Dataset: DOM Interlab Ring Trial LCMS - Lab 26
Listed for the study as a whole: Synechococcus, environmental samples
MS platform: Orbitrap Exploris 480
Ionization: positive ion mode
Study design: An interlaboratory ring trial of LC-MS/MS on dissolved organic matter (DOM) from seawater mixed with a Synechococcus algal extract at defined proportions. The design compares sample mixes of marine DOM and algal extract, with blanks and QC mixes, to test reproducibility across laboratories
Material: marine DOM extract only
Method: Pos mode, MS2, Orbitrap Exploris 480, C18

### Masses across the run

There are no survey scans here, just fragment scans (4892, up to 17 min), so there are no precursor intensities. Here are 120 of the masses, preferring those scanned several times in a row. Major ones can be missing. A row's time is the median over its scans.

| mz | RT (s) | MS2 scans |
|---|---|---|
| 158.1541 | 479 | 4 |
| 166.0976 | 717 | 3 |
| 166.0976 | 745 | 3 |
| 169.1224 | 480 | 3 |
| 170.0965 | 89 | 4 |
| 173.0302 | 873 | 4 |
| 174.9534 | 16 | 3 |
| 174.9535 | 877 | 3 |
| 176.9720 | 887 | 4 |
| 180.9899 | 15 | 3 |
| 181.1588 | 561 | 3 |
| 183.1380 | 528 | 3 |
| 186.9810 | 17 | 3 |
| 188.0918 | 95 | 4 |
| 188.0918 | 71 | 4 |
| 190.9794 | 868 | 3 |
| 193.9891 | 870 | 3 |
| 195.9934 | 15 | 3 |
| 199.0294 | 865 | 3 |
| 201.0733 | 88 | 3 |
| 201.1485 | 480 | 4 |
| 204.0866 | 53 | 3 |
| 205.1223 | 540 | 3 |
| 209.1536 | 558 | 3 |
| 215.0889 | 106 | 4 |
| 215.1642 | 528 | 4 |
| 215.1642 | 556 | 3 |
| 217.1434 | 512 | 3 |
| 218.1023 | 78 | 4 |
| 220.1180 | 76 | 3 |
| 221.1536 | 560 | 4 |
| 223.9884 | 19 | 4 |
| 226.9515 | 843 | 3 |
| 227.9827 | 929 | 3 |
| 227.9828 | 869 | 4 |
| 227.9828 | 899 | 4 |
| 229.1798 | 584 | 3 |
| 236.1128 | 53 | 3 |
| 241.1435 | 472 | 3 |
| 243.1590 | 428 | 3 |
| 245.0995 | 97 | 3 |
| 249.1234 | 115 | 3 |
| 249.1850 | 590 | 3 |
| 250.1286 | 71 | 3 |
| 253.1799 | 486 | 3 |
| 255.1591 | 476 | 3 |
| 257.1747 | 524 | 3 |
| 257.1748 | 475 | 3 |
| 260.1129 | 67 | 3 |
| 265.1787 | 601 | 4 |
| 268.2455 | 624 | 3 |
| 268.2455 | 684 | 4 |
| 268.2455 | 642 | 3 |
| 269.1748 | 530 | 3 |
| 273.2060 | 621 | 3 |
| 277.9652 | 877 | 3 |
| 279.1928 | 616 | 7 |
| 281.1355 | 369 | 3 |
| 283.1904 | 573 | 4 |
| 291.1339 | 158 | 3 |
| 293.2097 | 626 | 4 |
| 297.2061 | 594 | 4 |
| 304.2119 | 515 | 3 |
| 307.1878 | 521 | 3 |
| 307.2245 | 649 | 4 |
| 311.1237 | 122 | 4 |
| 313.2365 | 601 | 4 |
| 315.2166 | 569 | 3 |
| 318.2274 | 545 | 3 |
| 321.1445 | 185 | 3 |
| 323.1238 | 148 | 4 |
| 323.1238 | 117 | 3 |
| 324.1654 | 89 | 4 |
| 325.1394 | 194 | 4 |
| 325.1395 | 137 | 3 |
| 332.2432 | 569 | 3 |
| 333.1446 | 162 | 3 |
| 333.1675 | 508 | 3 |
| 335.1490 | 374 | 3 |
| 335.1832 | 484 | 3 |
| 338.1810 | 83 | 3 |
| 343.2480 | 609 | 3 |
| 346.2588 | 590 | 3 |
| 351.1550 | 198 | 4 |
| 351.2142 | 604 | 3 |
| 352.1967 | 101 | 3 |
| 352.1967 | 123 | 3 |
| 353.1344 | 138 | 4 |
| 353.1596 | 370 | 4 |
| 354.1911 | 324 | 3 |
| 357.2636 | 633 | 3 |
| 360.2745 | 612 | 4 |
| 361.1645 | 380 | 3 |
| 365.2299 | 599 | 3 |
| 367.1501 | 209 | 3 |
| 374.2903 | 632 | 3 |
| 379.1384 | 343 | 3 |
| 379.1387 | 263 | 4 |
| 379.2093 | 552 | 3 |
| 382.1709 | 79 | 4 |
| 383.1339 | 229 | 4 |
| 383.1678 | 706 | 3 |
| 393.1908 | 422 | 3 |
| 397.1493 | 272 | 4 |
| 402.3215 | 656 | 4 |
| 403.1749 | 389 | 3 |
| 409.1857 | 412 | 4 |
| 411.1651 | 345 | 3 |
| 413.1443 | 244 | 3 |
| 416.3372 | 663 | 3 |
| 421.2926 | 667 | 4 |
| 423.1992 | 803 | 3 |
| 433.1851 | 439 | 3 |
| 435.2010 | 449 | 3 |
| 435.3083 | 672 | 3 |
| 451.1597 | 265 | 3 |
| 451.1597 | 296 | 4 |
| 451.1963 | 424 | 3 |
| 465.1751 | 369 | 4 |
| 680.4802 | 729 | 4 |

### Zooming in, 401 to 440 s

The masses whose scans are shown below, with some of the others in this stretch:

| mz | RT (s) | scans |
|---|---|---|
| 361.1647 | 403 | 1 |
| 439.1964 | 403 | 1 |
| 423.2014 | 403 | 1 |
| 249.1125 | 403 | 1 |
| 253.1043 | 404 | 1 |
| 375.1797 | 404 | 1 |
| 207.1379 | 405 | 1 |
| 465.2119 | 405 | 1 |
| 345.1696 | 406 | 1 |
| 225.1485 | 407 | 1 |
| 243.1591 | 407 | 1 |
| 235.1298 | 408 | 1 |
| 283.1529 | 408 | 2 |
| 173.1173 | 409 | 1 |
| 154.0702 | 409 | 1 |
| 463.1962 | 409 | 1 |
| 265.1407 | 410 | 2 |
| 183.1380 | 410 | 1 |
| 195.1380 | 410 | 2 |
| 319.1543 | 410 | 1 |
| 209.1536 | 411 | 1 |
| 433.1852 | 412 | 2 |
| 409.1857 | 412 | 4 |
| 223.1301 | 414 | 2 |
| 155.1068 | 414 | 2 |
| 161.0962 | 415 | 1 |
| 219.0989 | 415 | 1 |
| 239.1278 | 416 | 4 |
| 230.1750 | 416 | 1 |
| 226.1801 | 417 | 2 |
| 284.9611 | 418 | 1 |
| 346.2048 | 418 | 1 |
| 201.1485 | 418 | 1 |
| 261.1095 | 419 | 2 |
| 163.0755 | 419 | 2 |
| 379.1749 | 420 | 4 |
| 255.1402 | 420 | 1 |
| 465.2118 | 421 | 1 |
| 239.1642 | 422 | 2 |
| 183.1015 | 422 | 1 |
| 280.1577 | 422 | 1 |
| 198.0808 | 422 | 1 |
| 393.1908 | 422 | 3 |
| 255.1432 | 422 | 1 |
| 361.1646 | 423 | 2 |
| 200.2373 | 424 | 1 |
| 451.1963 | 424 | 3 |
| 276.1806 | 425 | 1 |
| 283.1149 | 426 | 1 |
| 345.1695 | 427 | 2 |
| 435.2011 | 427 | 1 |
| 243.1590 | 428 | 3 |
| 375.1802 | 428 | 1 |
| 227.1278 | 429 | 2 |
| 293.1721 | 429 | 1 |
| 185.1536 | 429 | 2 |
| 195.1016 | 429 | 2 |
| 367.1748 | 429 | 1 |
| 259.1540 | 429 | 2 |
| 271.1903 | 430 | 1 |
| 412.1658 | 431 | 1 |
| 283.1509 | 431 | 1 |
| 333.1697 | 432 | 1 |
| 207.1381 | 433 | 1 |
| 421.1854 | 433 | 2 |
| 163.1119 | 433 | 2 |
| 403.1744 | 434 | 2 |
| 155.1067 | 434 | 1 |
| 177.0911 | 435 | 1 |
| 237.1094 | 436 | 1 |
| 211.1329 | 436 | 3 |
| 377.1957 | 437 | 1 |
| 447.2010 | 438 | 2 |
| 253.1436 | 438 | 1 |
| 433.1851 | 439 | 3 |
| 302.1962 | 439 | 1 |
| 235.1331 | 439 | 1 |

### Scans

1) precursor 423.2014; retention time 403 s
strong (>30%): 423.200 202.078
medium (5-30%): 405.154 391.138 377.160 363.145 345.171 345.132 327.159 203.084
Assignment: Ion formula C22H31O8+; adduct and structure open. Another ion of the same compound would help confirm this. (p = 0.98).
Peak assignments:
423.200 = C22H31O8+ precursor
377.160 = C20H25O7+ loss of C2H6O
345.171 = C20H25O5+ loss of C2H6O3
327.159 = C20H23O4+

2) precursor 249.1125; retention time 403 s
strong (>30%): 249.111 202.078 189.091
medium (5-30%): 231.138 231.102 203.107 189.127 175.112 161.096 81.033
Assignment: Ion formula C14H17O4+; adduct and structure open. (p = 1.00).
Peak assignments:
249.111 = C14H17O4+ precursor
231.102 = C14H15O3+ loss of H2O
203.107 = C13H15O2+ loss of CH2O2
189.091 = C12H13O2+ loss of C2H4O2
175.112 = C12H15O+ loss of C2H2O3
161.096 = C11H13O+ loss of C3H4O3
81.033 = C5H5O+ loss of C9H12O3

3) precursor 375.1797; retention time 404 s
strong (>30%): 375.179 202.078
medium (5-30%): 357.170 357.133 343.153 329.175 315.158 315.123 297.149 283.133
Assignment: Likely formula C21H26O6 ([M+H]+, ion C21H27O6+). (p = 0.84).
Peak assignments:
375.179 = C21H27O6+ precursor
357.170 = C21H25O5+ loss of H2O
343.153 = C20H23O5+ loss of CH4O
329.175 = C20H25O4+ loss of CH2O2
315.158 = C19H23O4+ loss of C2H4O2
315.123 = C18H19O5+ loss of C3H8O
297.149 = C19H21O3+ loss of C2H6O3
283.133 = C18H19O3+ loss of C3H8O3

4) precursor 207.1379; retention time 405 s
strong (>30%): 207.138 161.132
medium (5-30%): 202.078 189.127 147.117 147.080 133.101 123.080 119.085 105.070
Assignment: Ion formula C13H19O2+; adduct and structure open. (p = 1.00).
Peak assignments:
207.138 = C13H19O2+ precursor
189.127 = C13H17O+ loss of H2O
161.132 = C12H17+ loss of CH2O2
147.117 = C11H15+ loss of C2H4O2
147.080 = C10H11O+ loss of C3H8O
133.101 = C10H13+ loss of C3H6O2
123.080 = C8H11O+ loss of C5H8O
119.085 = C9H11+ loss of C4H8O2
105.070 = C8H9+ loss of C5H10O2

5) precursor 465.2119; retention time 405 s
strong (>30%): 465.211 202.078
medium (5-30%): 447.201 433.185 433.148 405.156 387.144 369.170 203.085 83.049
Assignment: Best ion formula, uncertain: C24H33O9+. (p = 0.81).
Peak assignments:
465.211 = C24H33O9+ precursor
447.201 = C24H31O8+ loss of H2O
433.185 = C23H29O8+ loss of CH4O
405.156 = C21H25O8+ loss of C3H8O
387.144 = C21H23O7+
369.170 = C22H25O5+
83.049 = C5H7O+

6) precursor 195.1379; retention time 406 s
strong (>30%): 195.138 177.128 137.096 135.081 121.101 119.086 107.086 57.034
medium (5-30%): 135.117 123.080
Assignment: Ion formula C12H19O2+; adduct and structure open. (p = 1.00).
Peak assignments:
195.138 = C12H19O2+ precursor
177.128 = C12H17O+ loss of H2O
137.096 = C9H13O+ loss of C3H6O
135.117 = C10H15+ loss of C2H4O2
135.081 = C9H11O+ loss of C3H8O
123.080 = C8H11O+ loss of C4H8O
121.101 = C9H13+ loss of C3H6O2
119.086 = C9H11+ loss of C3H8O2
107.086 = C8H11+ loss of C4H8O2
57.034 = C3H5O+ loss of C9H14O

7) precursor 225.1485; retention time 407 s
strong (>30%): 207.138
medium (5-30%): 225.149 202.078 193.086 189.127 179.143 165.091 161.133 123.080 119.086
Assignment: Ion formula C13H21O3+; adduct and structure open. (p = 0.99).
Peak assignments:
225.149 = C13H21O3+ precursor
207.138 = C13H19O2+ loss of H2O
189.127 = C13H17O+ loss of 2 H2O
179.143 = C12H19O+ loss of CH2O2
165.091 = C10H13O2+ loss of C3H8O
161.133 = C12H17+ loss of CH2O2 + H2O
123.080 = C8H11O+ loss of C5H10O2
119.086 = C9H11+ loss of C4H10O3

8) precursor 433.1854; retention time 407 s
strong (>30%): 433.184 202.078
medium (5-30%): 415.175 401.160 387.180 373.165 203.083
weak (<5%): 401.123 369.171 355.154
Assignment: Likely formula C23H28O8 ([M+H]+, ion C23H29O8+). (p = 0.77).
Peak assignments:
433.184 = C23H29O8+ precursor
415.175 = C23H27O7+ loss of H2O
401.160 = C22H25O7+ loss of CH4O
387.180 = C22H27O6+ loss of CH2O2
373.165 = C21H25O6+ loss of C2H4O2
355.154 = C21H23O5+ loss of C2H6O3

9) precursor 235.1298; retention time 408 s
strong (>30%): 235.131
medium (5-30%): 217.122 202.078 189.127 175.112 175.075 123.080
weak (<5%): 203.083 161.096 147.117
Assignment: Best ion formula, uncertain: C12H20NaO3+. Another ion of the same compound would help confirm this.

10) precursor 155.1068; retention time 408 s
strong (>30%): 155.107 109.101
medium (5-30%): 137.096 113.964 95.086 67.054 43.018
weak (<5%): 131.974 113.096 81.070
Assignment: Likely formula C9H14O2 ([M+H]+, ion C9H15O2+). (p = 0.90).
Peak assignments:
155.107 = C9H15O2+ precursor
137.096 = C9H13O+ loss of H2O
113.096 = C7H13O+ loss of C2H2O
109.101 = C8H13+ loss of CH2O2
95.086 = C7H11+ loss of C2H4O2
81.070 = C6H9+ loss of C3H6O2
67.054 = C5H7+ loss of C4H8O2
43.018 = C2H3O+ loss of C7H12O

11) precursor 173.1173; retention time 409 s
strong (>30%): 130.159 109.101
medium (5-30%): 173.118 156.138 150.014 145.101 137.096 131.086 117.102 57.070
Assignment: Ion formula C9H17O3+; adduct and structure open. Another ion of the same compound would help confirm this. (p = 0.97).
Peak assignments:
173.118 = C9H17O3+ precursor
137.096 = C9H13O+ loss of 2 H2O
109.101 = C8H13+ loss of CH2O2 + H2O
57.070 = C4H9+ loss of C5H8O3

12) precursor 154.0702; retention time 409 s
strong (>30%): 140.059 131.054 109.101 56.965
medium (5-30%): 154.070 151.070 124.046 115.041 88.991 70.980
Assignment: Unknown.

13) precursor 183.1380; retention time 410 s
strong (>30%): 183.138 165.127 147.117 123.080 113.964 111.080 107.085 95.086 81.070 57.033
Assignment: Ion formula C11H19O2+; adduct and structure open. (p = 1.00).
Peak assignments:
183.138 = C11H19O2+ precursor
165.127 = C11H17O+ loss of H2O
147.117 = C11H15+ loss of 2 H2O
123.080 = C8H11O+ loss of C3H8O
111.080 = C7H11O+ loss of C4H8O
107.085 = C8H11+ loss of C3H8O2
95.086 = C7H11+ loss of C4H8O2
81.070 = C6H9+ loss of C5H10O2
57.033 = C3H5O+ loss of C8H14O

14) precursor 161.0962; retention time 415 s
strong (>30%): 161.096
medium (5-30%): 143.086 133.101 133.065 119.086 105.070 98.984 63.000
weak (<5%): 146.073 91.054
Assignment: Ion formula C11H13O+; adduct and structure open. (p = 1.00).
Peak assignments:
161.096 = C11H13O+ precursor
143.086 = C11H11+ loss of H2O
133.101 = C10H13+ loss of CO
133.065 = C9H9O+ loss of C2H4
119.086 = C9H11+ loss of C2H2O
105.070 = C8H9+ loss of C3H4O
91.054 = C7H7+ loss of C4H6O

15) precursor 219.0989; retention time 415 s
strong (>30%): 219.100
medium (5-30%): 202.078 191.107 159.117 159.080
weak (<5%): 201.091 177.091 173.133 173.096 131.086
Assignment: Ion formula C11H16NaO3+; adduct and structure open. Another ion of the same compound would help confirm this.

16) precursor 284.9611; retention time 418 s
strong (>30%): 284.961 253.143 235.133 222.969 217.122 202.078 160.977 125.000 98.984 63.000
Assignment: Ion formula C6H13Cl3O4P+; adduct and structure open.

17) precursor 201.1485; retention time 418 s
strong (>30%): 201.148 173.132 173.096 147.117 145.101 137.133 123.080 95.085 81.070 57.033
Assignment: Likely formula C11H20O3 ([M+H]+, ion C11H21O3+). (p = 0.79).
Peak assignments:
201.148 = C11H21O3+ precursor
147.117 = C11H15+ loss of 3 H2O
137.133 = C10H17+ loss of CH2O2 + H2O
123.080 = C8H11O+
95.085 = C7H11+ loss of C4H10O3
81.070 = C6H9+ loss of C5H12O3
57.033 = C3H5O+ loss of C8H16O2

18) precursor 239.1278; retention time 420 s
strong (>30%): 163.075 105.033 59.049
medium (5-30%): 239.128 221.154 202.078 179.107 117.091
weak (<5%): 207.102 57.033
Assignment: Likely formula C13H18O4 ([M+H]+, ion C13H19O4+). (p = 0.96).
Peak assignments:
239.128 = C13H19O4+ precursor
207.102 = C12H15O3+ loss of CH4O
179.107 = C11H15O2+ loss of C2H4O2
163.075 = C10H11O2+ loss of C3H8O2
117.091 = C6H13O2+ loss of C7H6O2
105.033 = C7H5O+ loss of C6H14O3
59.049 = C3H7O+ loss of C10H12O3
57.033 = C3H5O+ loss of C10H14O3
Ranked candidates for C13H18O4 [M+H]+:
1-(2-hydroxypropoxy)propan-2-yl benzoate, CC(O)COCC(C)OC(=O)c1ccccc1 (0.10)
none of these (0.90)

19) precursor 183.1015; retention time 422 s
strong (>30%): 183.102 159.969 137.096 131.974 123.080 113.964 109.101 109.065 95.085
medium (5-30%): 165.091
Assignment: Likely formula C10H14O3 ([M+H]+, ion C10H15O3+). (p = 0.82).
Peak assignments:
183.102 = C10H15O3+ precursor
165.091 = C10H13O2+ loss of H2O
137.096 = C9H13O+ loss of CH2O2
123.080 = C8H11O+ loss of C2H4O2
109.101 = C8H13+ loss of C2H2O3
109.065 = C7H9O+ loss of C3H6O2
95.085 = C7H11+ loss of C3H4O3

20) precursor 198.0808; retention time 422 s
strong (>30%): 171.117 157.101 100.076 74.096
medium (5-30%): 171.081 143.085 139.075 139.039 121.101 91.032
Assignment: Best ion formula, uncertain: C7H12N5S+. The call may need more than this one scan. Some main peaks are unassigned, so the spectrum may be mixed.

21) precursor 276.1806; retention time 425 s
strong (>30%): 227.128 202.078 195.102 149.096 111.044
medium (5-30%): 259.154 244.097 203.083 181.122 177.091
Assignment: Likely formula C13H22O5 ([M+NH4]+, ion C13H26NO5+). (p = 0.97). Class: Fatty Acyls.
Peak assignments:
259.154 = C13H23O5+ loss of NH3
227.128 = C12H19O4+
195.102 = C11H15O3+
181.122 = C11H17O2+
177.091 = C11H13O2+
149.096 = C10H13O+
111.044 = C6H7O2+
Ranked candidates for C13H22O5 [M+NH4]+:
dimethyl 6-oxoundecanedioate, COC(=O)CCCCC(=O)CCCCC(=O)OC (0.24)
none of these (0.76)

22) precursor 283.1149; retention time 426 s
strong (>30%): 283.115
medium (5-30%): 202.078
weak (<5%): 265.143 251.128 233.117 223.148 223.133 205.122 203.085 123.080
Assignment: Probably not a sample metabolite as such: calcium adduct ion, CaC12H23N2OS+. (p = 0.54)

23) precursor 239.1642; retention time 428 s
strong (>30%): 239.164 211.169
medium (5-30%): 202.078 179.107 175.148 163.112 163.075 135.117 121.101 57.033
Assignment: Ion formula C14H23O3+; adduct and structure open. (p = 1.00).
Peak assignments:
239.164 = C14H23O3+ precursor
211.169 = C13H23O2+ loss of CO
179.107 = C11H15O2+ loss of C3H8O
175.148 = C13H19+ loss of CH2O2 + H2O
163.112 = C11H15O+ loss of C3H8O2
135.117 = C10H15+ loss of C4H8O3
121.101 = C9H13+ loss of C5H10O3
57.033 = C3H5O+ loss of C11H18O2

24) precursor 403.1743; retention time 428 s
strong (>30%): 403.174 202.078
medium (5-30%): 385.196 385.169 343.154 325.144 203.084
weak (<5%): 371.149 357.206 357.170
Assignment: Likely formula C22H26O7 ([M+H]+, ion C22H27O7+). (p = 0.84).
Peak assignments:
403.174 = C22H27O7+ precursor
371.149 = C21H23O6+ loss of CH4O
357.170 = C21H25O5+ loss of CH2O2
343.154 = C20H23O5+ loss of C2H4O2
325.144 = C20H21O4+ loss of C2H6O3

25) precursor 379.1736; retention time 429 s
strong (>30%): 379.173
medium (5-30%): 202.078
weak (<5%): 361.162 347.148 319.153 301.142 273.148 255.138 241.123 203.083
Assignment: Likely formula C20H26O7 ([M+H]+, ion C20H27O7+). (p = 0.94).
Peak assignments:
379.173 = C20H27O7+ precursor
347.148 = C19H23O6+ loss of CH4O
319.153 = C18H23O5+ loss of C2H4O2
273.148 = C17H21O3+ loss of C3H6O4
255.138 = C17H19O2+ loss of C3H8O5
241.123 = C16H17O2+ loss of C4H10O5

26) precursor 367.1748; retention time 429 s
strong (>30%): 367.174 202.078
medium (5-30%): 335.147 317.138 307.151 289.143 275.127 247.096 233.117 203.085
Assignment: Likely formula C19H26O7 ([M+H]+, ion C19H27O7+). (p = 0.83).
Peak assignments:
367.174 = C19H27O7+ precursor
317.138 = C18H21O5+
289.143 = C17H21O4+ loss of C2H6O3
275.127 = C16H19O4+ loss of C3H8O3
247.096 = C14H15O4+ loss of C5H12O3
233.117 = C14H17O3+ loss of C5H10O4

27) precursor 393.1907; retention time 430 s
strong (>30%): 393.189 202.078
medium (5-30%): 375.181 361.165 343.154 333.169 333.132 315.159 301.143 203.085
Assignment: Likely formula C21H28O7 ([M+H]+, ion C21H29O7+). (p = 0.72).
Peak assignments:
393.189 = C21H29O7+ precursor
375.181 = C21H27O6+ loss of H2O
361.165 = C20H25O6+ loss of CH4O
343.154 = C20H23O5+
333.169 = C19H25O5+ loss of C2H4O2
333.132 = C18H21O6+ loss of C3H8O
315.159 = C19H23O4+ loss of C2H6O3
301.143 = C18H21O4+ loss of C3H8O3

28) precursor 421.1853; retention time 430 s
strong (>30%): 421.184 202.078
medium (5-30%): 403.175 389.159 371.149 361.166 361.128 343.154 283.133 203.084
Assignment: Likely formula C22H28O8 ([M+H]+, ion C22H29O8+). (p = 0.87).
Peak assignments:
421.184 = C22H29O8+ precursor
403.175 = C22H27O7+ loss of H2O
389.159 = C21H25O7+ loss of CH4O
371.149 = C21H23O6+
361.166 = C20H25O6+ loss of C2H4O2
361.128 = C19H21O7+ loss of C3H8O
343.154 = C20H23O5+ loss of C2H6O3
283.133 = C18H19O3+ loss of C4H10O5

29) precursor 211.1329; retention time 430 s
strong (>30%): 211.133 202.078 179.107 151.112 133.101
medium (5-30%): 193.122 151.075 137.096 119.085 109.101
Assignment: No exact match. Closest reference: Methyl jasmonate, CCC=CCC1C(=O)CCC1CC(=O)OC ([M+H]+ 225.1485), shifted by -14.0157 (-CH2). (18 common, 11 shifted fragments) That gives C12H18O3 ([M+H]+). Reads as one CH2 fewer (demethylated form or lower homolog). The link is tentative.
Peak assignments:
211.133 = C12H19O3+ precursor
193.122 = C12H17O2+ loss of H2O
179.107 = C11H15O2+ loss of CH4O
151.112 = C10H15O+ loss of C2H4O2
151.075 = C9H11O2+ loss of C3H8O
137.096 = C9H13O+ loss of C3H6O2
133.101 = C10H13+ loss of C2H6O3
119.085 = C9H11+ loss of C3H8O3
109.101 = C8H13+ loss of C4H6O3

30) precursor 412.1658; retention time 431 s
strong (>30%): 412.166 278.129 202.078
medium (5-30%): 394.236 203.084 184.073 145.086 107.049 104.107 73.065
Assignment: [M+H]+ of C25H21N3O3; best candidate, uncertain: Coelenteramide, O=C(Cc1ccc(O)cc1)Nc1ncc(-c2ccc(O)cc2)nc1Cc1ccccc1. (p = 0.62). Class: Benzene and substituted derivatives.
Peak assignments:
412.166 = C25H22N3O3+ precursor
278.129 = C17H16N3O+ loss of C8H6O2
145.086 = C7H13O3+
107.049 = C7H7O+
73.065 = C4H9O+
Ranked candidates for C25H21N3O3 [M+H]+:
Coelenteramide, O=C(Cc1ccc(O)cc1)Nc1ncc(-c2ccc(O)cc2)nc1Cc1ccccc1 (0.62)
none of these (0.38)

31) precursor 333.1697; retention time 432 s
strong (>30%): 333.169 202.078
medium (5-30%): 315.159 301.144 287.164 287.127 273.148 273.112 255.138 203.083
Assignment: Ion formula C19H25O5+; adduct and structure open. (p = 0.99).
Peak assignments:
333.169 = C19H25O5+ precursor
315.159 = C19H23O4+ loss of H2O
301.144 = C18H21O4+ loss of CH4O
287.164 = C18H23O3+ loss of CH2O2
287.127 = C17H19O4+ loss of C2H6O
273.148 = C17H21O3+ loss of C2H4O2
273.112 = C16H17O4+ loss of C3H8O
255.138 = C17H19O2+ loss of C2H6O3

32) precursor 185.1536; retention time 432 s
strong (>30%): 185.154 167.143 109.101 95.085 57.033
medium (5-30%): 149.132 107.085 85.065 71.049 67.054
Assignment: Likely formula C11H20O2 ([M+H]+, ion C11H21O2+). (p = 0.91).
Peak assignments:
185.154 = C11H21O2+ precursor
167.143 = C11H19O+ loss of H2O
149.132 = C11H17+ loss of 2 H2O
109.101 = C8H13+ loss of C3H8O2
107.085 = C8H11+
95.085 = C7H11+ loss of C4H10O2
85.065 = C5H9O+ loss of C6H12O
71.049 = C4H7O+ loss of C7H14O
67.054 = C5H7+ loss of C6H14O2
57.033 = C3H5O+ loss of C8H16O

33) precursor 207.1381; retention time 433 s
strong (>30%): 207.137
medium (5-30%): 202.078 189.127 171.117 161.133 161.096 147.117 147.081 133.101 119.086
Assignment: Ion formula C13H19O2+; adduct and structure open. (p = 0.99).
Peak assignments:
207.137 = C13H19O2+ precursor
189.127 = C13H17O+ loss of H2O
171.117 = C13H15+ loss of 2 H2O
161.133 = C12H17+ loss of CH2O2
161.096 = C11H13O+ loss of C2H6O
147.117 = C11H15+ loss of C2H4O2
147.081 = C10H11O+ loss of C3H8O
133.101 = C10H13+ loss of C3H6O2
119.086 = C9H11+ loss of C4H8O2

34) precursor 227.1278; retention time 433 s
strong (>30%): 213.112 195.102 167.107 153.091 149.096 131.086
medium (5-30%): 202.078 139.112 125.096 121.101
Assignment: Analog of Methyl jasmonate (CCC=CCC1C(=O)CCC1CC(=O)OC); mass difference +1.9793, +O -CH2. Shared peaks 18, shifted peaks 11. Formula C12H18O4, [M+H]+. The formula is firmer than the structure.
Peak assignments:
195.102 = C11H15O3+ loss of CH4O
167.107 = C10H15O2+ loss of C2H4O2
153.091 = C9H13O2+ loss of C3H6O2
149.096 = C10H13O+ loss of C2H6O3
131.086 = C10H11+
125.096 = C8H13O+ loss of C4H6O3
121.101 = C9H13+ loss of C3H6O4

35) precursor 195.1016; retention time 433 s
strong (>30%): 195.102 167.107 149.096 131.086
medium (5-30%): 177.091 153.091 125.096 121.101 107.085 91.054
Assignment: Ion formula C11H15O3+; adduct and structure open. (p = 1.00).
Peak assignments:
195.102 = C11H15O3+ precursor
177.091 = C11H13O2+ loss of H2O
167.107 = C10H15O2+ loss of CO
153.091 = C9H13O2+ loss of C2H2O
149.096 = C10H13O+ loss of CH2O2
131.086 = C10H11+ loss of CH2O2 + H2O
125.096 = C8H13O+ loss of C3H2O2
121.101 = C9H13+ loss of C2H2O3
107.085 = C8H11+ loss of C3H4O3
91.054 = C7H7+ loss of C4H8O3

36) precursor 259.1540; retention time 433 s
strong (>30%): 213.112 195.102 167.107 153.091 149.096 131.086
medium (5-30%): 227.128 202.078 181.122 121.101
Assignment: Comes out with scan 21, and together they fit one molecule, C13H22O5, as [M+NH4]+ there and [M+H]+ here. The ion is then C13H23O5+.
Peak assignments:
227.128 = C12H19O4+ loss of CH4O
213.112 = C11H17O4+ loss of C2H6O
195.102 = C11H15O3+
181.122 = C11H17O2+ loss of C2H6O3
167.107 = C10H15O2+ loss of C3H8O3
153.091 = C9H13O2+ loss of C4H10O3
149.096 = C10H13O+
131.086 = C10H11+
121.101 = C9H13+ loss of C4H10O5
Ranked candidates for C13H22O5 [M+H]+:
dimethyl 4-oxoundecanedioate, COC(=O)CCCCCCC(=O)CCC(=O)OC (0.13)
none of these (0.87)

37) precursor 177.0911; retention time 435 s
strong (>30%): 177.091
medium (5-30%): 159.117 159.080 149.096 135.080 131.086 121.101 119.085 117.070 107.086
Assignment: Ion formula C11H13O2+; adduct and structure open. (p = 1.00).
Peak assignments:
177.091 = C11H13O2+ precursor
159.080 = C11H11O+ loss of H2O
149.096 = C10H13O+ loss of CO
135.080 = C9H11O+ loss of C2H2O
131.086 = C10H11+ loss of CH2O2
121.101 = C9H13+ loss of C2O2
119.085 = C9H11+ loss of C2H2O2
117.070 = C9H9+ loss of C2H4O2
107.086 = C8H11+ loss of C3H2O2
Ranked candidates for C11H12O2 [M+H]+:
Cinnamyl acetate, CC(=O)OCC=Cc1ccccc1 (0.16)
none of these (0.84)

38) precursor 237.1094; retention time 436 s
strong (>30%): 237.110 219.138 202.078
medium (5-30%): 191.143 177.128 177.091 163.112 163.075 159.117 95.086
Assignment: Best ion formula, uncertain: C11H18NaO4+. The call may need more than this one scan.

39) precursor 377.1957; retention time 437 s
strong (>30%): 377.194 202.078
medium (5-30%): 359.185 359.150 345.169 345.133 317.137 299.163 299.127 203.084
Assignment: Likely formula C21H28O6 ([M+H]+, ion C21H29O6+). (p = 0.84).
Peak assignments:
377.194 = C21H29O6+ precursor
359.185 = C21H27O5+ loss of H2O
345.169 = C20H25O5+ loss of CH4O
299.127 = C18H19O4+

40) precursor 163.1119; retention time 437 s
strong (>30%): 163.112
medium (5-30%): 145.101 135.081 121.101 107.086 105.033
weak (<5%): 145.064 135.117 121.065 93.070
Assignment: Ion formula C11H15O+; adduct and structure open. (p = 1.00).
Peak assignments:
163.112 = C11H15O+ precursor
145.101 = C11H13+ loss of H2O
135.117 = C10H15+ loss of CO
135.081 = C9H11O+ loss of C2H4
121.101 = C9H13+ loss of C2H2O
121.065 = C8H9O+ loss of C3H6
107.086 = C8H11+ loss of C3H4O
105.033 = C7H5O+ loss of C4H10
93.070 = C7H9+ loss of C4H6O

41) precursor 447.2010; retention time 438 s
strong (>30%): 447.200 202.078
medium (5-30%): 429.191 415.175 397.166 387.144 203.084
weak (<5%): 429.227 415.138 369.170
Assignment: Likely formula C24H30O8 ([M+H]+, ion C24H31O8+). (p = 0.76).
Peak assignments:
447.200 = C24H31O8+ precursor
429.191 = C24H29O7+ loss of H2O
415.175 = C23H27O7+ loss of CH4O
397.166 = C23H25O6+
387.144 = C21H23O7+ loss of C3H8O
369.170 = C22H25O5+ loss of C2H6O3

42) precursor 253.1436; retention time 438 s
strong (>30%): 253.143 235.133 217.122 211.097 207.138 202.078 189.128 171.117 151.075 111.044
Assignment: Ion formula C14H21O4+; adduct and structure open. (p = 1.00).
Peak assignments:
253.143 = C14H21O4+ precursor
235.133 = C14H19O3+ loss of H2O
217.122 = C14H17O2+ loss of 2 H2O
211.097 = C11H15O4+ loss of C3H6
207.138 = C13H19O2+ loss of CH2O2
189.128 = C13H17O+ loss of CH2O2 + H2O
171.117 = C13H15+
151.075 = C9H11O2+ loss of C5H10O2
111.044 = C6H7O2+ loss of C8H14O2

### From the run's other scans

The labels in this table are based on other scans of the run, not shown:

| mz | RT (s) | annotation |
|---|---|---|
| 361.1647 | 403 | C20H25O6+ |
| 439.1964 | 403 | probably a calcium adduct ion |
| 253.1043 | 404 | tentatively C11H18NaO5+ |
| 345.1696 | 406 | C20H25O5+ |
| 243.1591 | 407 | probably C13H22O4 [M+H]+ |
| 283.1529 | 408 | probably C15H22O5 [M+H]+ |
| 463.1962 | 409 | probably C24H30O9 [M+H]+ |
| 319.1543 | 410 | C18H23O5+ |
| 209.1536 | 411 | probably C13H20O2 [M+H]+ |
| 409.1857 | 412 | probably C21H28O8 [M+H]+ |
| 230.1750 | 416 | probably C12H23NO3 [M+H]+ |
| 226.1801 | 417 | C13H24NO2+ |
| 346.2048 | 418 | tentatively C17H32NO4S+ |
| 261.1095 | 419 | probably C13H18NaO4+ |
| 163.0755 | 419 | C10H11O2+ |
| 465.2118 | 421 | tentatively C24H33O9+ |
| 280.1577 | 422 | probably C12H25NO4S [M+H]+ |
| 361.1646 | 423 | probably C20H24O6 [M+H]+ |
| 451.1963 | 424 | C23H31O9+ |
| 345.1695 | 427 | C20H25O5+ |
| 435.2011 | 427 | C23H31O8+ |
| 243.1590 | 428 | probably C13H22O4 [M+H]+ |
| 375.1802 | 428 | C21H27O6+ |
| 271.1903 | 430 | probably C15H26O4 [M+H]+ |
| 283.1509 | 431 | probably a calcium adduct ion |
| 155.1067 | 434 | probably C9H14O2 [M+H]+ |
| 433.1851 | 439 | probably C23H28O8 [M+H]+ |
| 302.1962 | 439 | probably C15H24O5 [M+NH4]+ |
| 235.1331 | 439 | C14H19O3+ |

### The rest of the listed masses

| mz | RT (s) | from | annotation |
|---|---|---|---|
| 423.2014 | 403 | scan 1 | probably C22H31O8+ |
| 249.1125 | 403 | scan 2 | C14H17O4+ |
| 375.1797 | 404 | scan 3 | probably C21H26O6 [M+H]+ |
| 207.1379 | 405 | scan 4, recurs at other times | C13H19O2+ (perhaps background, or a peak's tail) |
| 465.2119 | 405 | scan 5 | tentatively C24H33O9+ |
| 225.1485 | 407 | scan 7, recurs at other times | C13H21O3+ (perhaps background, or a peak's tail) |
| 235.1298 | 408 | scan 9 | tentatively C12H20NaO3+ |
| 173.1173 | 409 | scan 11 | probably C9H17O3+ |
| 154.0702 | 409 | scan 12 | unknown |
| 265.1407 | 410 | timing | probably [M+Na]+ of the molecule that gives 243.1591 (C13H22O4) |
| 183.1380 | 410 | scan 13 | C11H19O2+ |
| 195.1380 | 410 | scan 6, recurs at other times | C12H19O2+ (perhaps background, or a peak's tail) |
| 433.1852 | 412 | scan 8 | probably C23H28O8 [M+H]+ |
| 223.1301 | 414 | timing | probably [M+Na]+ of the molecule that gives 201.1485 (C11H20O3) |
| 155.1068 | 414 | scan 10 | probably C9H14O2 [M+H]+ |
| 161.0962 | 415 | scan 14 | C11H13O+ |
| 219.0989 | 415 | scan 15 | probably C11H16NaO3+ |
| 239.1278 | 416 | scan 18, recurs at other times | probably C13H18O4 [M+H]+ (perhaps background, or a peak's tail) |
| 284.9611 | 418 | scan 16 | probably C6H13Cl3O4P+ |
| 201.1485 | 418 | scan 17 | probably C11H20O3 [M+H]+ |
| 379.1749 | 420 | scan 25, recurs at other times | probably C20H26O7 [M+H]+ (perhaps background, or a peak's tail) |
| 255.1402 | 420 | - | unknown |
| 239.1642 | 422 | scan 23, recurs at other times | C14H23O3+ (perhaps background, or a peak's tail) |
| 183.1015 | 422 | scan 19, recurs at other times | probably C10H14O3 [M+H]+ (perhaps background, or a peak's tail) |
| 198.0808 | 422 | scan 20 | tentatively C7H12N5S+ (the spectrum may be mixed) |
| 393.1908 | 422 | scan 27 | probably C21H28O7 [M+H]+ |
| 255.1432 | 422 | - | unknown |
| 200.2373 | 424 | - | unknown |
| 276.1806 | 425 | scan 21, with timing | probably [M+NH4]+ of the molecule that gives 259.1540 (C13H22O5) |
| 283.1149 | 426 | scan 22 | probably a calcium adduct ion |
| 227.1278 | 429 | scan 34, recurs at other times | probably C12H18O4 [M+H]+ (perhaps background, or a peak's tail) |
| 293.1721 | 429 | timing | probably [M+Na]+ of the molecule that gives 271.1903 (C15H26O4) |
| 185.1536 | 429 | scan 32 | probably C11H20O2 [M+H]+ |
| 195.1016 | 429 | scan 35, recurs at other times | C11H15O3+ (perhaps background, or a peak's tail) |
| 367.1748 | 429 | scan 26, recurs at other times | probably C19H26O7 [M+H]+ (perhaps background, or a peak's tail) |
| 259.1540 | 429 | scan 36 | probably C13H22O5 [M+H]+ |
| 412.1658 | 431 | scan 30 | tentatively Coelenteramide, C25H21N3O3 [M+H]+ |
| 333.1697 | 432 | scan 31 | C19H25O5+ |
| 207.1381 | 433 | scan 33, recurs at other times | C13H19O2+ (perhaps background, or a peak's tail) |
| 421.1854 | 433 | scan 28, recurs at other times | probably C22H28O8 [M+H]+ (perhaps background, or a peak's tail) |
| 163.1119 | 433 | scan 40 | C11H15O+ |
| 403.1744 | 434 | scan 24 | probably C22H26O7 [M+H]+ |
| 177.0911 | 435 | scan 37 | C11H13O2+ |
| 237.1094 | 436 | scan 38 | tentatively C11H18NaO4+ |
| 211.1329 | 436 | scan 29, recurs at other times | probably C12H18O3 [M+H]+ (perhaps background, or a peak's tail) |
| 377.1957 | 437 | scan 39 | probably C21H28O6 [M+H]+ |
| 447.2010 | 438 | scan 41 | probably C24H30O8 [M+H]+ |
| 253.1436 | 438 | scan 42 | C14H21O4+ |

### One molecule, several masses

- At 407 s, 2 masses probably come from one molecule, C13H22O4: 243.1591 [M+H]+ and 265.1407 [M+Na]+.
- At 418 s, 2 masses probably come from one molecule, C11H20O3: 201.1485 [M+H]+ and 223.1301 [M+Na]+.
- At 429 s, 2 masses probably come from one molecule, C13H22O5: 259.1540 [M+H]+ and 276.1806 [M+NH4]+.
- At 430 s, 2 masses probably come from one molecule, C15H26O4: 271.1903 [M+H]+ and 293.1721 [M+Na]+.